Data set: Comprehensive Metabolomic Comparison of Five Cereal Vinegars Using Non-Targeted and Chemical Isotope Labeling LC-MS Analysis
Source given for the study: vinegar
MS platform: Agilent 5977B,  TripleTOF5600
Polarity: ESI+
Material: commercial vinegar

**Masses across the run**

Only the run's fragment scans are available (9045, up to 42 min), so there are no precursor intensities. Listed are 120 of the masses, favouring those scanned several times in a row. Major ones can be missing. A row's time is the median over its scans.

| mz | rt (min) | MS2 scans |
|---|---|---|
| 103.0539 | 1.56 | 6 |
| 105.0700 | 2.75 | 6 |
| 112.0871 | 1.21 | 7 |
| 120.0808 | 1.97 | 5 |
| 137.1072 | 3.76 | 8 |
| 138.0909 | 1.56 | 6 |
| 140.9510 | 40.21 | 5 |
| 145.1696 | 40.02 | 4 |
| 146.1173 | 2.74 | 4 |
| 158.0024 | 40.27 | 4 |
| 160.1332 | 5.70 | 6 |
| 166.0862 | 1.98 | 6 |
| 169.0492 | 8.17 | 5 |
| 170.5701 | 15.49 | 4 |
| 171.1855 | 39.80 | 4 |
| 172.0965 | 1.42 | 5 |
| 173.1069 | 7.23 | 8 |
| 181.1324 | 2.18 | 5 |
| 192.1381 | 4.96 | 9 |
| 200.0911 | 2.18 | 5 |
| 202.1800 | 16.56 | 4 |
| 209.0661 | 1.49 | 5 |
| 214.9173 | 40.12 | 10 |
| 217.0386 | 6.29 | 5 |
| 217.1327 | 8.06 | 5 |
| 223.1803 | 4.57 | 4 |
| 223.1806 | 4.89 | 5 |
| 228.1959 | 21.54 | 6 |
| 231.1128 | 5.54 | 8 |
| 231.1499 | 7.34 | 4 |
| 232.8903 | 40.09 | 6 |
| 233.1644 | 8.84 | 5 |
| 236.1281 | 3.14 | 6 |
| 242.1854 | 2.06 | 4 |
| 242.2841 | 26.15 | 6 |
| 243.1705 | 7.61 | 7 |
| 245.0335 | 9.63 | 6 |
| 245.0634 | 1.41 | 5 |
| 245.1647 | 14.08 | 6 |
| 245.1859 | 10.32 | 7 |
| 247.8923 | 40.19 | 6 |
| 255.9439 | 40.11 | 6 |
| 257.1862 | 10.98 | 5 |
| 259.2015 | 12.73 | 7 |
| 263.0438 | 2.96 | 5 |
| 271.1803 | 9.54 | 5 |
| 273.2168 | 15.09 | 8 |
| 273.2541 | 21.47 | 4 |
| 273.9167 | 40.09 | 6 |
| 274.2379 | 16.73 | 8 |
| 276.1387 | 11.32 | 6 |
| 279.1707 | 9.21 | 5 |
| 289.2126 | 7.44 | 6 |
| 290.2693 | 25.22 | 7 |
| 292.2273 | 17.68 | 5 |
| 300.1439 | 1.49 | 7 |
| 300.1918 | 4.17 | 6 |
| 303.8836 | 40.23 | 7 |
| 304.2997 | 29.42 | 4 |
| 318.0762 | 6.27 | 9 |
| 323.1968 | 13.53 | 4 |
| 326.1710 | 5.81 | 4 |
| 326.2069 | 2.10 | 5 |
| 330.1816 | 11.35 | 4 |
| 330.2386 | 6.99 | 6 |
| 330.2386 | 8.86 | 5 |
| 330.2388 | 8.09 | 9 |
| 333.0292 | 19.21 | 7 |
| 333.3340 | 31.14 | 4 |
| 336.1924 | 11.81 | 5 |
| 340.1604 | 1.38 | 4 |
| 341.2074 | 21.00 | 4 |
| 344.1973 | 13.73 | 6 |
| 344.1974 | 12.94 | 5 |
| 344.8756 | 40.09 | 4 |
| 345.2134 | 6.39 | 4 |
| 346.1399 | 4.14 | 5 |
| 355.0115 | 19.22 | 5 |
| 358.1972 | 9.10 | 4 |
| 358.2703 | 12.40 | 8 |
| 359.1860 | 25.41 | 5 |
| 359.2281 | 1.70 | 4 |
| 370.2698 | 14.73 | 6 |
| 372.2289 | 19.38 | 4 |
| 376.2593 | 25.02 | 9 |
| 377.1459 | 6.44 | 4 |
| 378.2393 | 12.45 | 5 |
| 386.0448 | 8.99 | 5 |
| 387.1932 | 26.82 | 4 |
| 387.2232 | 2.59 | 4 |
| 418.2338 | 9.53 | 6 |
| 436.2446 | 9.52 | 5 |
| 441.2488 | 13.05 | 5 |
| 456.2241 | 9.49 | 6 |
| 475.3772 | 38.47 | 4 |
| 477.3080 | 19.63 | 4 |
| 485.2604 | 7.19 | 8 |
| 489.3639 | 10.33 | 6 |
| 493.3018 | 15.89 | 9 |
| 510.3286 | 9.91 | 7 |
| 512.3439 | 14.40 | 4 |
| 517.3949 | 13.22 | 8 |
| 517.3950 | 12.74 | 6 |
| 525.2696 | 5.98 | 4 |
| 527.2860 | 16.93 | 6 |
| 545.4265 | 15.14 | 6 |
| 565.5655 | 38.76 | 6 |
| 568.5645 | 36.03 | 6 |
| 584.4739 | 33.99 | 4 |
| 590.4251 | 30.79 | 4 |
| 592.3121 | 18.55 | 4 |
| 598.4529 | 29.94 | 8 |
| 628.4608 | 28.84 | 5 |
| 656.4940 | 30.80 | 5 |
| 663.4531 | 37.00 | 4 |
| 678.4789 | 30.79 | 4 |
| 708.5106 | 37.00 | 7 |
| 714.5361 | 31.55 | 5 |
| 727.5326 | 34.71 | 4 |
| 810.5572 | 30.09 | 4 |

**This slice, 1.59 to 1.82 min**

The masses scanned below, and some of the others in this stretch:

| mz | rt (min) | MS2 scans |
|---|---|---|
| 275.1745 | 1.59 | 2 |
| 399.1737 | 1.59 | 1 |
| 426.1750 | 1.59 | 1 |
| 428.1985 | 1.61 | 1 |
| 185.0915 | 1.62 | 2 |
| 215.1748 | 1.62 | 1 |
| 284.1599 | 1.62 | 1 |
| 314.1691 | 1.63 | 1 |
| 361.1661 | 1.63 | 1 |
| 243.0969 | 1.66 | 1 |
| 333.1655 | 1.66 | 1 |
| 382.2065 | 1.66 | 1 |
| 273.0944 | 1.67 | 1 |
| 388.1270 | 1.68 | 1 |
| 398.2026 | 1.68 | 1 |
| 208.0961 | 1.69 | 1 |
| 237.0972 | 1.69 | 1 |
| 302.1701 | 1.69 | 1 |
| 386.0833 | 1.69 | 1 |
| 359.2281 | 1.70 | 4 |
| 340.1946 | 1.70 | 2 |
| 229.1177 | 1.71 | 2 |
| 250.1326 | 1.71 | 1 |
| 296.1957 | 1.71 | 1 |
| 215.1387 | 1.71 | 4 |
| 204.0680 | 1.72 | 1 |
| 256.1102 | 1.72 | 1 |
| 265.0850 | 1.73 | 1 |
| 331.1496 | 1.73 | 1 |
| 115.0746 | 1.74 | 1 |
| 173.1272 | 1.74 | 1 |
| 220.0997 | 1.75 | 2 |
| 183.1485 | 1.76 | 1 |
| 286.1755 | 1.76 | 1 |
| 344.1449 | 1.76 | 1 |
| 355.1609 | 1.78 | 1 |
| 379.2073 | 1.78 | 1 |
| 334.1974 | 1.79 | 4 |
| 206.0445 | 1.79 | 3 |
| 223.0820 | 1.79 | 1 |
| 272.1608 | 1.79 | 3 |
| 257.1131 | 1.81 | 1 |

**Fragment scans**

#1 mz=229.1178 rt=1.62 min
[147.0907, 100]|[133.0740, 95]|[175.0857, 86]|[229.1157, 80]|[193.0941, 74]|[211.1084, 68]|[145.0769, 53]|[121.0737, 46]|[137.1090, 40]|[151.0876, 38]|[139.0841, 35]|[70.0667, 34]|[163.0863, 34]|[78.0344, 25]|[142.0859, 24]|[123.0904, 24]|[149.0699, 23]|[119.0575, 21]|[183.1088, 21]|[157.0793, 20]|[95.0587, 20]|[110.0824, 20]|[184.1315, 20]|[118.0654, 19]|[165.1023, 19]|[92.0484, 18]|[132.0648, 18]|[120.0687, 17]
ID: Precursor loses H2O to 211.1084, 3 H2O to 175.0857, CH2O2 + H2O to 165.1023. Small ions: 132.0648 C5H10NO3+, 78.0344 C5H4N+.

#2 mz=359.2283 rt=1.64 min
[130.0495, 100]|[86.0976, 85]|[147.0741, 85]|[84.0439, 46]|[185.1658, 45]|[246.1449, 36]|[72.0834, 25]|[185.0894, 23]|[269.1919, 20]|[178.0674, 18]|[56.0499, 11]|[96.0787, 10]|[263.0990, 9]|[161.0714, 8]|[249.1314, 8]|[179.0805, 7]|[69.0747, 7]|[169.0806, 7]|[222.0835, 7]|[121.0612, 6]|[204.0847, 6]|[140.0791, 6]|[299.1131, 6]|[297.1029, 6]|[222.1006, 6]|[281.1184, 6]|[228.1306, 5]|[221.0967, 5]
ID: C16H31N4O5+; most likely C16H30N4O5 as [M+H]+. No structure assigned. Estimated probability 0.79.
Peaks: 246.1449 C10H20N3O4+ | 185.1658 C10H21N2O+ | 179.0805 C9H11N2O2+ | 161.0714 C9H9N2O+ | 130.0495 C5H8NO3+ | 121.0612 C3H9N2O3+ | 86.0976 C5H12N+ | 84.0439 C4H6NO+ | 56.0499 C3H6N+
Candidates for C16H30N4O5 [M+H]+, with the chance of each: Leu-Val-Gln, CC(C)CC(N)C(=O)NC(C(=O)NC(CCC(N)=O)C(=O)O)C(C)C 0.18 | Val-Ile-Gln, CCC(C)C(NC(=O)C(N)C(C)C)C(=O)NC(CCC(N)=O)C(=O)O 0.11 | Ile-Val-Gln, CCC(C)C(N)C(=O)NC(C(=O)NC(CCC(N)=O)C(=O)O)C(C)C 0.09 | Val-Leu-Gln, CC(C)CC(NC(=O)C(N)C(C)C)C(=O)NC(CCC(N)=O)C(=O)O 0.06 | other 0.56

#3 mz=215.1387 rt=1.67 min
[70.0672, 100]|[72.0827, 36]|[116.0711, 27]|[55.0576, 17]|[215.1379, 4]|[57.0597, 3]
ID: The ion is C10H19N2O3+. This scan alone may not settle the call. Some main peaks are unassigned, so the spectrum may be mixed.

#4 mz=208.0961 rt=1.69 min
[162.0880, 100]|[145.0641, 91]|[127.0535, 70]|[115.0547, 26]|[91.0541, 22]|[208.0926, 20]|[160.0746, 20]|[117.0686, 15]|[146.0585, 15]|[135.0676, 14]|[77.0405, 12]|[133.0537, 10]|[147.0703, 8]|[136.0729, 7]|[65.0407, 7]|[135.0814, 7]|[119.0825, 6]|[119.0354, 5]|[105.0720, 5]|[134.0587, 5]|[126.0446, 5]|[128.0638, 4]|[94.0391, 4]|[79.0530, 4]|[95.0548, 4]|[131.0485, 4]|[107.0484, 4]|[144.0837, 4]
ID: C11H14NO3+; most likely C11H13NO3 as [M+H]+. No structure assigned. This scan alone may not settle the call. Estimated probability 0.88.
Peaks: 145.0641 C10H9O+ (CH5NO2 lost) | 135.0814 C9H11O+ (C2H3NO2 lost) | 135.0676 C8H9NO+• | 131.0485 C9H7O+ (C2H7NO2 lost) | 127.0535 C10H7+ | 115.0547 C9H7+ (C2H7NO3 lost) | 91.0541 C7H7+

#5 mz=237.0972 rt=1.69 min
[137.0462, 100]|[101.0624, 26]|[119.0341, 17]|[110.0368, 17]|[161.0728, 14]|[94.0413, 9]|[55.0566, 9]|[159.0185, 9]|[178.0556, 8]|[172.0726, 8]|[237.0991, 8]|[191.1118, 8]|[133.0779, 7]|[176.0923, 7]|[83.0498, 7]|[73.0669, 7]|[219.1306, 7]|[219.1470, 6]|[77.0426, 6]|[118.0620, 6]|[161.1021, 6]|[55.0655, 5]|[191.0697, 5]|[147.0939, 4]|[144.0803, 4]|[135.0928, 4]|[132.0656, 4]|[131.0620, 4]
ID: Tentatively Didanosine, O=c1nc[nH]c2c1ncn2C1CCC(CO)O1 (C10H12N4O3, [M+H]+). Estimated probability 0.61.
Peaks: 237.0991 precursor | 172.0726 C6H10N3O3+ (C4H3N lost) | 137.0462 C5H5N4O+ | 135.0928 C8H11N2+ | 132.0656 C5H10NO3+ | 118.0620 C3H8N3O2+ | 110.0368 C6H6O2+• | 83.0498 C5H7O+
Candidates for C10H12N4O3 [M+H]+, with the chance of each: Didanosine, O=c1nc[nH]c2c1ncn2C1CCC(CO)O1 0.61 | 7-[5-(hydroxymethyl)oxolan-2-yl]-1H-purin-6-one, O=c1[nH]cnc2ncn(C3CCC(CO)O3)c12 0.04 | 9-[(3S,5S)-5-(hydroxymethyl)oxolan-3-yl]-1H-purin-6-one, O=c1[nH]cnc2c1ncn2C1COC(CO)C1 0.04 | other 0.31

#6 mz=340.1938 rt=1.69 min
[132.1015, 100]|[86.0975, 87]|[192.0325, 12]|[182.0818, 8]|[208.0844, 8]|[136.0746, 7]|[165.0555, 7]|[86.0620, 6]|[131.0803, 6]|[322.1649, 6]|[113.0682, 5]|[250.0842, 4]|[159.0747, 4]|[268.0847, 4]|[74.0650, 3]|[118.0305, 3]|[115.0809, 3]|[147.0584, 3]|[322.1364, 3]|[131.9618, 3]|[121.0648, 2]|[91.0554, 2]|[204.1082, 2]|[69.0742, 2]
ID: Small ions: 86.0975 C5H12N+. Possible markers: 86.0975 (leucine or isoleucine immonium). Candidate ion formulas, none certain: C18H30NO3S+ 0.44.

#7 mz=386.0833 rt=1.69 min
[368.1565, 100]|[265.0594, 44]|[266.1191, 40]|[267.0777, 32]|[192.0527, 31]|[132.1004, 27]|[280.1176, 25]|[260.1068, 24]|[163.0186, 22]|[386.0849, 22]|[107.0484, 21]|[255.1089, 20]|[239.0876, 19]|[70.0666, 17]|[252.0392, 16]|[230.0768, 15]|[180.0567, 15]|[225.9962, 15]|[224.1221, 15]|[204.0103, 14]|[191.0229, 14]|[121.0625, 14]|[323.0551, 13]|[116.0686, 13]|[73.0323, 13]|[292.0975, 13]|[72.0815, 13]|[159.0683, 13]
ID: Small ions: 72.0815 C4H10N+.

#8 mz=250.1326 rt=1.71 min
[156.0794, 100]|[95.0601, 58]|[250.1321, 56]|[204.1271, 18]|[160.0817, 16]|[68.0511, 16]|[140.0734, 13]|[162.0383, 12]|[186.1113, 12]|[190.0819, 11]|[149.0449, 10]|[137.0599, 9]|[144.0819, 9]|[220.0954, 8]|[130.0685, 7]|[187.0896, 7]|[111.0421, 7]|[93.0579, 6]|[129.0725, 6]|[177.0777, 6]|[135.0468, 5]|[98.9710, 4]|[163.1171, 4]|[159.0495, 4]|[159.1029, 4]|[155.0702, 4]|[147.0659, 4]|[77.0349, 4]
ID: Precursor loses CH2O2 to 204.1271. Small ions: 144.0819 C10H10N+, 95.0601 C5H7N2+.

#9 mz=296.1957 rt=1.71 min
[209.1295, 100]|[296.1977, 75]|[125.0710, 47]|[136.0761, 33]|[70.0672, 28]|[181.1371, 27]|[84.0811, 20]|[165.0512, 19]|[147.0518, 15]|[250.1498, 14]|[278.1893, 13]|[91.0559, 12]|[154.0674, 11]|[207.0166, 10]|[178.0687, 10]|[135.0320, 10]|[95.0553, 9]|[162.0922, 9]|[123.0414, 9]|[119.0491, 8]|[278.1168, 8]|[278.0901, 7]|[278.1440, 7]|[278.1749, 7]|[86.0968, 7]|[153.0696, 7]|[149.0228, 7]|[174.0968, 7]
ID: Small ions: 86.0968 C5H12N+, 84.0811 C5H10N+. Possible markers: 84.0811 (lysine or pipecolate immonium).

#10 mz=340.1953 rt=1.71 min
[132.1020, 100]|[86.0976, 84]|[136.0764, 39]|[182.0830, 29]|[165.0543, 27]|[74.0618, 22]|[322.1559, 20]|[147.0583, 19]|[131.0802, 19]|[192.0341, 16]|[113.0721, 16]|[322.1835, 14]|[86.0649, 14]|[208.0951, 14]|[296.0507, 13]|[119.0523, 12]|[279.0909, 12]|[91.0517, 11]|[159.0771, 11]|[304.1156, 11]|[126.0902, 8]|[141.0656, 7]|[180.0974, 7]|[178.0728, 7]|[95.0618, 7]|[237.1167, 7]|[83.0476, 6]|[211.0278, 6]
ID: Tentative composition C15H26N5O4+. This spectrum alone may not be enough to confirm it. Estimated probability 0.53.
Peaks: 208.0951 C9H12N4O2+• | 182.0830 C12H10N2+• | 180.0974 C5H14N3O4+ | 178.0728 C7H8N5O+ | 165.0543 C9H9O3+ | 159.0771 C6H11N2O3+ | 141.0656 C6H9N2O2+ | 136.0764 C8H10NO+ | 132.1020 C6H14NO2+ | 113.0721 C5H9N2O+ | 86.0976 C5H12N+
Candidates for C15H25N5O4 [M+H]+, with the chance of each: CCC(C)C(N)C(=O)NC(Cc1cnc[nH]1)C(=O)NC(C)C(=O)O 0.21 | other 0.79

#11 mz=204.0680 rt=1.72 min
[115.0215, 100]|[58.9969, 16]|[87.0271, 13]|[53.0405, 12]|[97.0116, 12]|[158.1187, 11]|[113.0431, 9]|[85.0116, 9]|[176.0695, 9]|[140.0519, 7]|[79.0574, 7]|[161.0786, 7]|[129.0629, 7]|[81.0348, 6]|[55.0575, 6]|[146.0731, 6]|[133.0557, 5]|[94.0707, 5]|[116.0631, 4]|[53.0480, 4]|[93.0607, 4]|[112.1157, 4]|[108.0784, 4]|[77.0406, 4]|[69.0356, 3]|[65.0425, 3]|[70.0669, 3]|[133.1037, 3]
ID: Tentative composition C8H14NO3S+. Estimated probability 0.60.
Peaks: 140.0519 C7H10NS+ (CH2O2 + H2O lost) | 115.0215 C5H7OS+ (C3H7NO2 lost) | 113.0431 C6H9S+ (C2H5NO3 lost) | 97.0116 C5H5S+ | 87.0271 C4H7S+ | 85.0116 C4H5S+ | 81.0348 C5H5O+

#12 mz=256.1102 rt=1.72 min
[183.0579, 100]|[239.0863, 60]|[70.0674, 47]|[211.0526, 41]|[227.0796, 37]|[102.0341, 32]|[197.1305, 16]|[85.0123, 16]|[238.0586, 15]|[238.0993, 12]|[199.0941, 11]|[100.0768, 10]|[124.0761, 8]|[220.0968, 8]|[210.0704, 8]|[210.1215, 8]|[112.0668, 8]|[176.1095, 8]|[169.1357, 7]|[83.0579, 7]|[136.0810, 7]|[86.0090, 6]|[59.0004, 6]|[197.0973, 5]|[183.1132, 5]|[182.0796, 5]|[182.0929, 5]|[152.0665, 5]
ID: Precursor loses H2O to 238.0993, C2H7N to 211.0526. Small ions: 102.0341 C7H4N+, 100.0768 C5H10NO+.

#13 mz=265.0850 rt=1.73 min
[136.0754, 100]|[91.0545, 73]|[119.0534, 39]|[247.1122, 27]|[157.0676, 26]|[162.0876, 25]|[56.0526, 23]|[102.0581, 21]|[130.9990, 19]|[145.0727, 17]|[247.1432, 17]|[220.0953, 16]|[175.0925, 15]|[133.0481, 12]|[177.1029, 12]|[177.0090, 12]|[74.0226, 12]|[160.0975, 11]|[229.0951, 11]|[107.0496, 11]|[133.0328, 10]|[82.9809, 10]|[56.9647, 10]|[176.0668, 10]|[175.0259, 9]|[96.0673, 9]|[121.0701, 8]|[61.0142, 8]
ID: Small ions: 91.0545 C7H7+, 74.0226 C2H4NO2+. Possible markers: 91.0545 (benzyl or tropylium).

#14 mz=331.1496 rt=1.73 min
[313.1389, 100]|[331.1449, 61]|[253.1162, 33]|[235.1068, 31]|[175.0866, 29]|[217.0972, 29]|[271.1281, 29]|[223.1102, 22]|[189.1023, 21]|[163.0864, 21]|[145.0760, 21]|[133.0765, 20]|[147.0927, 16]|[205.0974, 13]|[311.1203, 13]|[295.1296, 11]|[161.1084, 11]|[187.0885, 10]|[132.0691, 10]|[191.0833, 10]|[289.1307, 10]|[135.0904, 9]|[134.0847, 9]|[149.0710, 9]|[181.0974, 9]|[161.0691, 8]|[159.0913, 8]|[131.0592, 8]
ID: Precursor loses H2O to 313.1389, 2 H2O to 295.1296, C2H4O2 to 271.1281. Candidate ion formulas, none certain: C14H23N2O7+ 0.83. If right, neutral C14H22N2O7, [M+H]+. Under C14H23N2O7+: assigned ions: 313.1389 C14H21N2O6+, 295.1296 C14H19N2O5+, 289.1307 C13H21O7+, 271.1281 C12H19N2O5+, 235.1068 C12H15N2O3+, 217.0972 C12H13N2O2+, 205.0974 C11H13N2O2+, 189.1023 C11H13N2O+, 181.0974 C9H13N2O2+, 175.0866 C10H11N2O+, 163.0864 C9H11N2O+, 161.1084 C10H13N2+, 159.0913 C10H11N2+, 149.0710 C8H9N2O+, 147.0927 C9H11N2+, 145.0760 C9H9N2+, 133.0765 C8H9N2+. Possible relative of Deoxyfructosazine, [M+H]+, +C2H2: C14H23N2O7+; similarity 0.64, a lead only.

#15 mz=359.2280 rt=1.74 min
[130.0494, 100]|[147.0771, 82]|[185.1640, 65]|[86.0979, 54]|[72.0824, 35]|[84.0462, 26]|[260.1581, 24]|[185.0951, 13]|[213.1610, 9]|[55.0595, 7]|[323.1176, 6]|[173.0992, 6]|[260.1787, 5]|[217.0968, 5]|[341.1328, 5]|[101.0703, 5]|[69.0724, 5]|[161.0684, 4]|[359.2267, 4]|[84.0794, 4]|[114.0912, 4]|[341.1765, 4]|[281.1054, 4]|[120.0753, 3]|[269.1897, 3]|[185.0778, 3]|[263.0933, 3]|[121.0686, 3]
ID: C16H31N4O5+; most likely C16H30N4O5 as [M+H]+. No structure assigned. This scan alone may not settle the call. Estimated probability 0.81.
Peaks: 359.2267 precursor | 213.1610 C11H21N2O2+ | 185.1640 C10H21N2O+ | 147.0771 C5H11N2O3+ | 130.0494 C5H8NO3+ | 114.0912 C6H12NO+ | 101.0703 C4H9N2O+

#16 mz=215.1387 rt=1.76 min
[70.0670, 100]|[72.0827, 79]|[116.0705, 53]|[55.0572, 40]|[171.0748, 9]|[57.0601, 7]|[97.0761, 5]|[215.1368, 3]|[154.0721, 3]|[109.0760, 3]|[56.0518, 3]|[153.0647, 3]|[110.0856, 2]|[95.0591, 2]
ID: The ion is C10H19N2O3+. This scan alone may not settle the call. Some main peaks are unassigned, so the spectrum may be mixed.

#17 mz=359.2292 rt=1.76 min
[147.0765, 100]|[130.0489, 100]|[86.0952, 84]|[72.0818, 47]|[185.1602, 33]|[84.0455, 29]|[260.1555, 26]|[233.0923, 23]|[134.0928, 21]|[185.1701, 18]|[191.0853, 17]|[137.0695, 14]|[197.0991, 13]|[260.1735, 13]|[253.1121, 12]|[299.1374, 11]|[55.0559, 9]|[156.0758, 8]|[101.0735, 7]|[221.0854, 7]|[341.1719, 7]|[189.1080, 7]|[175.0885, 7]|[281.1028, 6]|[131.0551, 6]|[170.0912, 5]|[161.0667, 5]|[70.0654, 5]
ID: C16H31N4O5+; most likely C16H30N4O5 as [M+H]+. No structure assigned. This scan alone may not settle the call. Estimated probability 0.80.
Peaks: 161.0667 C4H9N4O3+ | 147.0765 C5H11N2O3+ | 134.0928 C4H12N3O2+ | 84.0455 C4H6NO+ | 72.0818 C4H10N+ | 70.0654 C4H8N+

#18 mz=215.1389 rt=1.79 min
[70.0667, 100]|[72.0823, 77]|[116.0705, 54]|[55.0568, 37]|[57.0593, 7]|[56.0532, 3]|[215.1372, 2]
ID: Tentative composition C10H19N2O3+. This scan alone may not settle the call. Some main peaks are unassigned, so the spectrum may be mixed.

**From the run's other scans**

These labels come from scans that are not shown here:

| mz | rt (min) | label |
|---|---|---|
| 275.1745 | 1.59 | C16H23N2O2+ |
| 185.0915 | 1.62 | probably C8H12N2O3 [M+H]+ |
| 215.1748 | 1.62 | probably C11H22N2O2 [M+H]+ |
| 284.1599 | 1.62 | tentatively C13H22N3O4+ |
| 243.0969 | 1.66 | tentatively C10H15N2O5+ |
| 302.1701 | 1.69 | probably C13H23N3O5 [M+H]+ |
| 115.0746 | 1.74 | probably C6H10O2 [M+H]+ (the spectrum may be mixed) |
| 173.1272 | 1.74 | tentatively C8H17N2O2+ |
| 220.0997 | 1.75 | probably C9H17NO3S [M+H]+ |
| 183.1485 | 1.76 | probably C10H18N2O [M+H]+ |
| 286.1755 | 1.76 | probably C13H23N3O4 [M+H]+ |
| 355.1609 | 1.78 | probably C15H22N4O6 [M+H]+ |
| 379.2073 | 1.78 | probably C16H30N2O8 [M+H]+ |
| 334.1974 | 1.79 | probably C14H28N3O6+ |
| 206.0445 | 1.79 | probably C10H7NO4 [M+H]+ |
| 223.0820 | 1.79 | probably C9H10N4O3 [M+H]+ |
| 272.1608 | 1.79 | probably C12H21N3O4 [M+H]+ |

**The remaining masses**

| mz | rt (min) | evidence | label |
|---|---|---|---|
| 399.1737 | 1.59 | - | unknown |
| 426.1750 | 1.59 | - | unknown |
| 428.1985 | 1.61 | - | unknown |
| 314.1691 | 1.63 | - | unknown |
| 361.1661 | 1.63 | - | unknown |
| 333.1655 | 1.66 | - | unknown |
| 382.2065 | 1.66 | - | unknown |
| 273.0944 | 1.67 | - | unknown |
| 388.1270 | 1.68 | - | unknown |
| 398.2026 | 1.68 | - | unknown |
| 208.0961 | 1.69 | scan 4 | probably C11H13NO3 [M+H]+ |
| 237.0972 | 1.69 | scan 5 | tentatively Didanosine, C10H12N4O3 [M+H]+ |
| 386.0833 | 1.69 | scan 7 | unknown |
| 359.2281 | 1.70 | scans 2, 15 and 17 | probably C16H30N4O5 [M+H]+ |
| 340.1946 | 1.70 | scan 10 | tentatively C15H26N5O4+ |
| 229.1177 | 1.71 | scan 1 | unknown |
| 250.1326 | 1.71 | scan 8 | unknown |
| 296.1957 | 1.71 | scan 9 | unknown |
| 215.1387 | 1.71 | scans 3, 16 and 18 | probably C10H19N2O3+ (the spectrum may be mixed) |
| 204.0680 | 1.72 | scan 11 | tentatively C8H14NO3S+ |
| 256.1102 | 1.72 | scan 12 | unknown |
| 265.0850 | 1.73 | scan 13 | unknown |
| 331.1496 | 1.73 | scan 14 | unknown |
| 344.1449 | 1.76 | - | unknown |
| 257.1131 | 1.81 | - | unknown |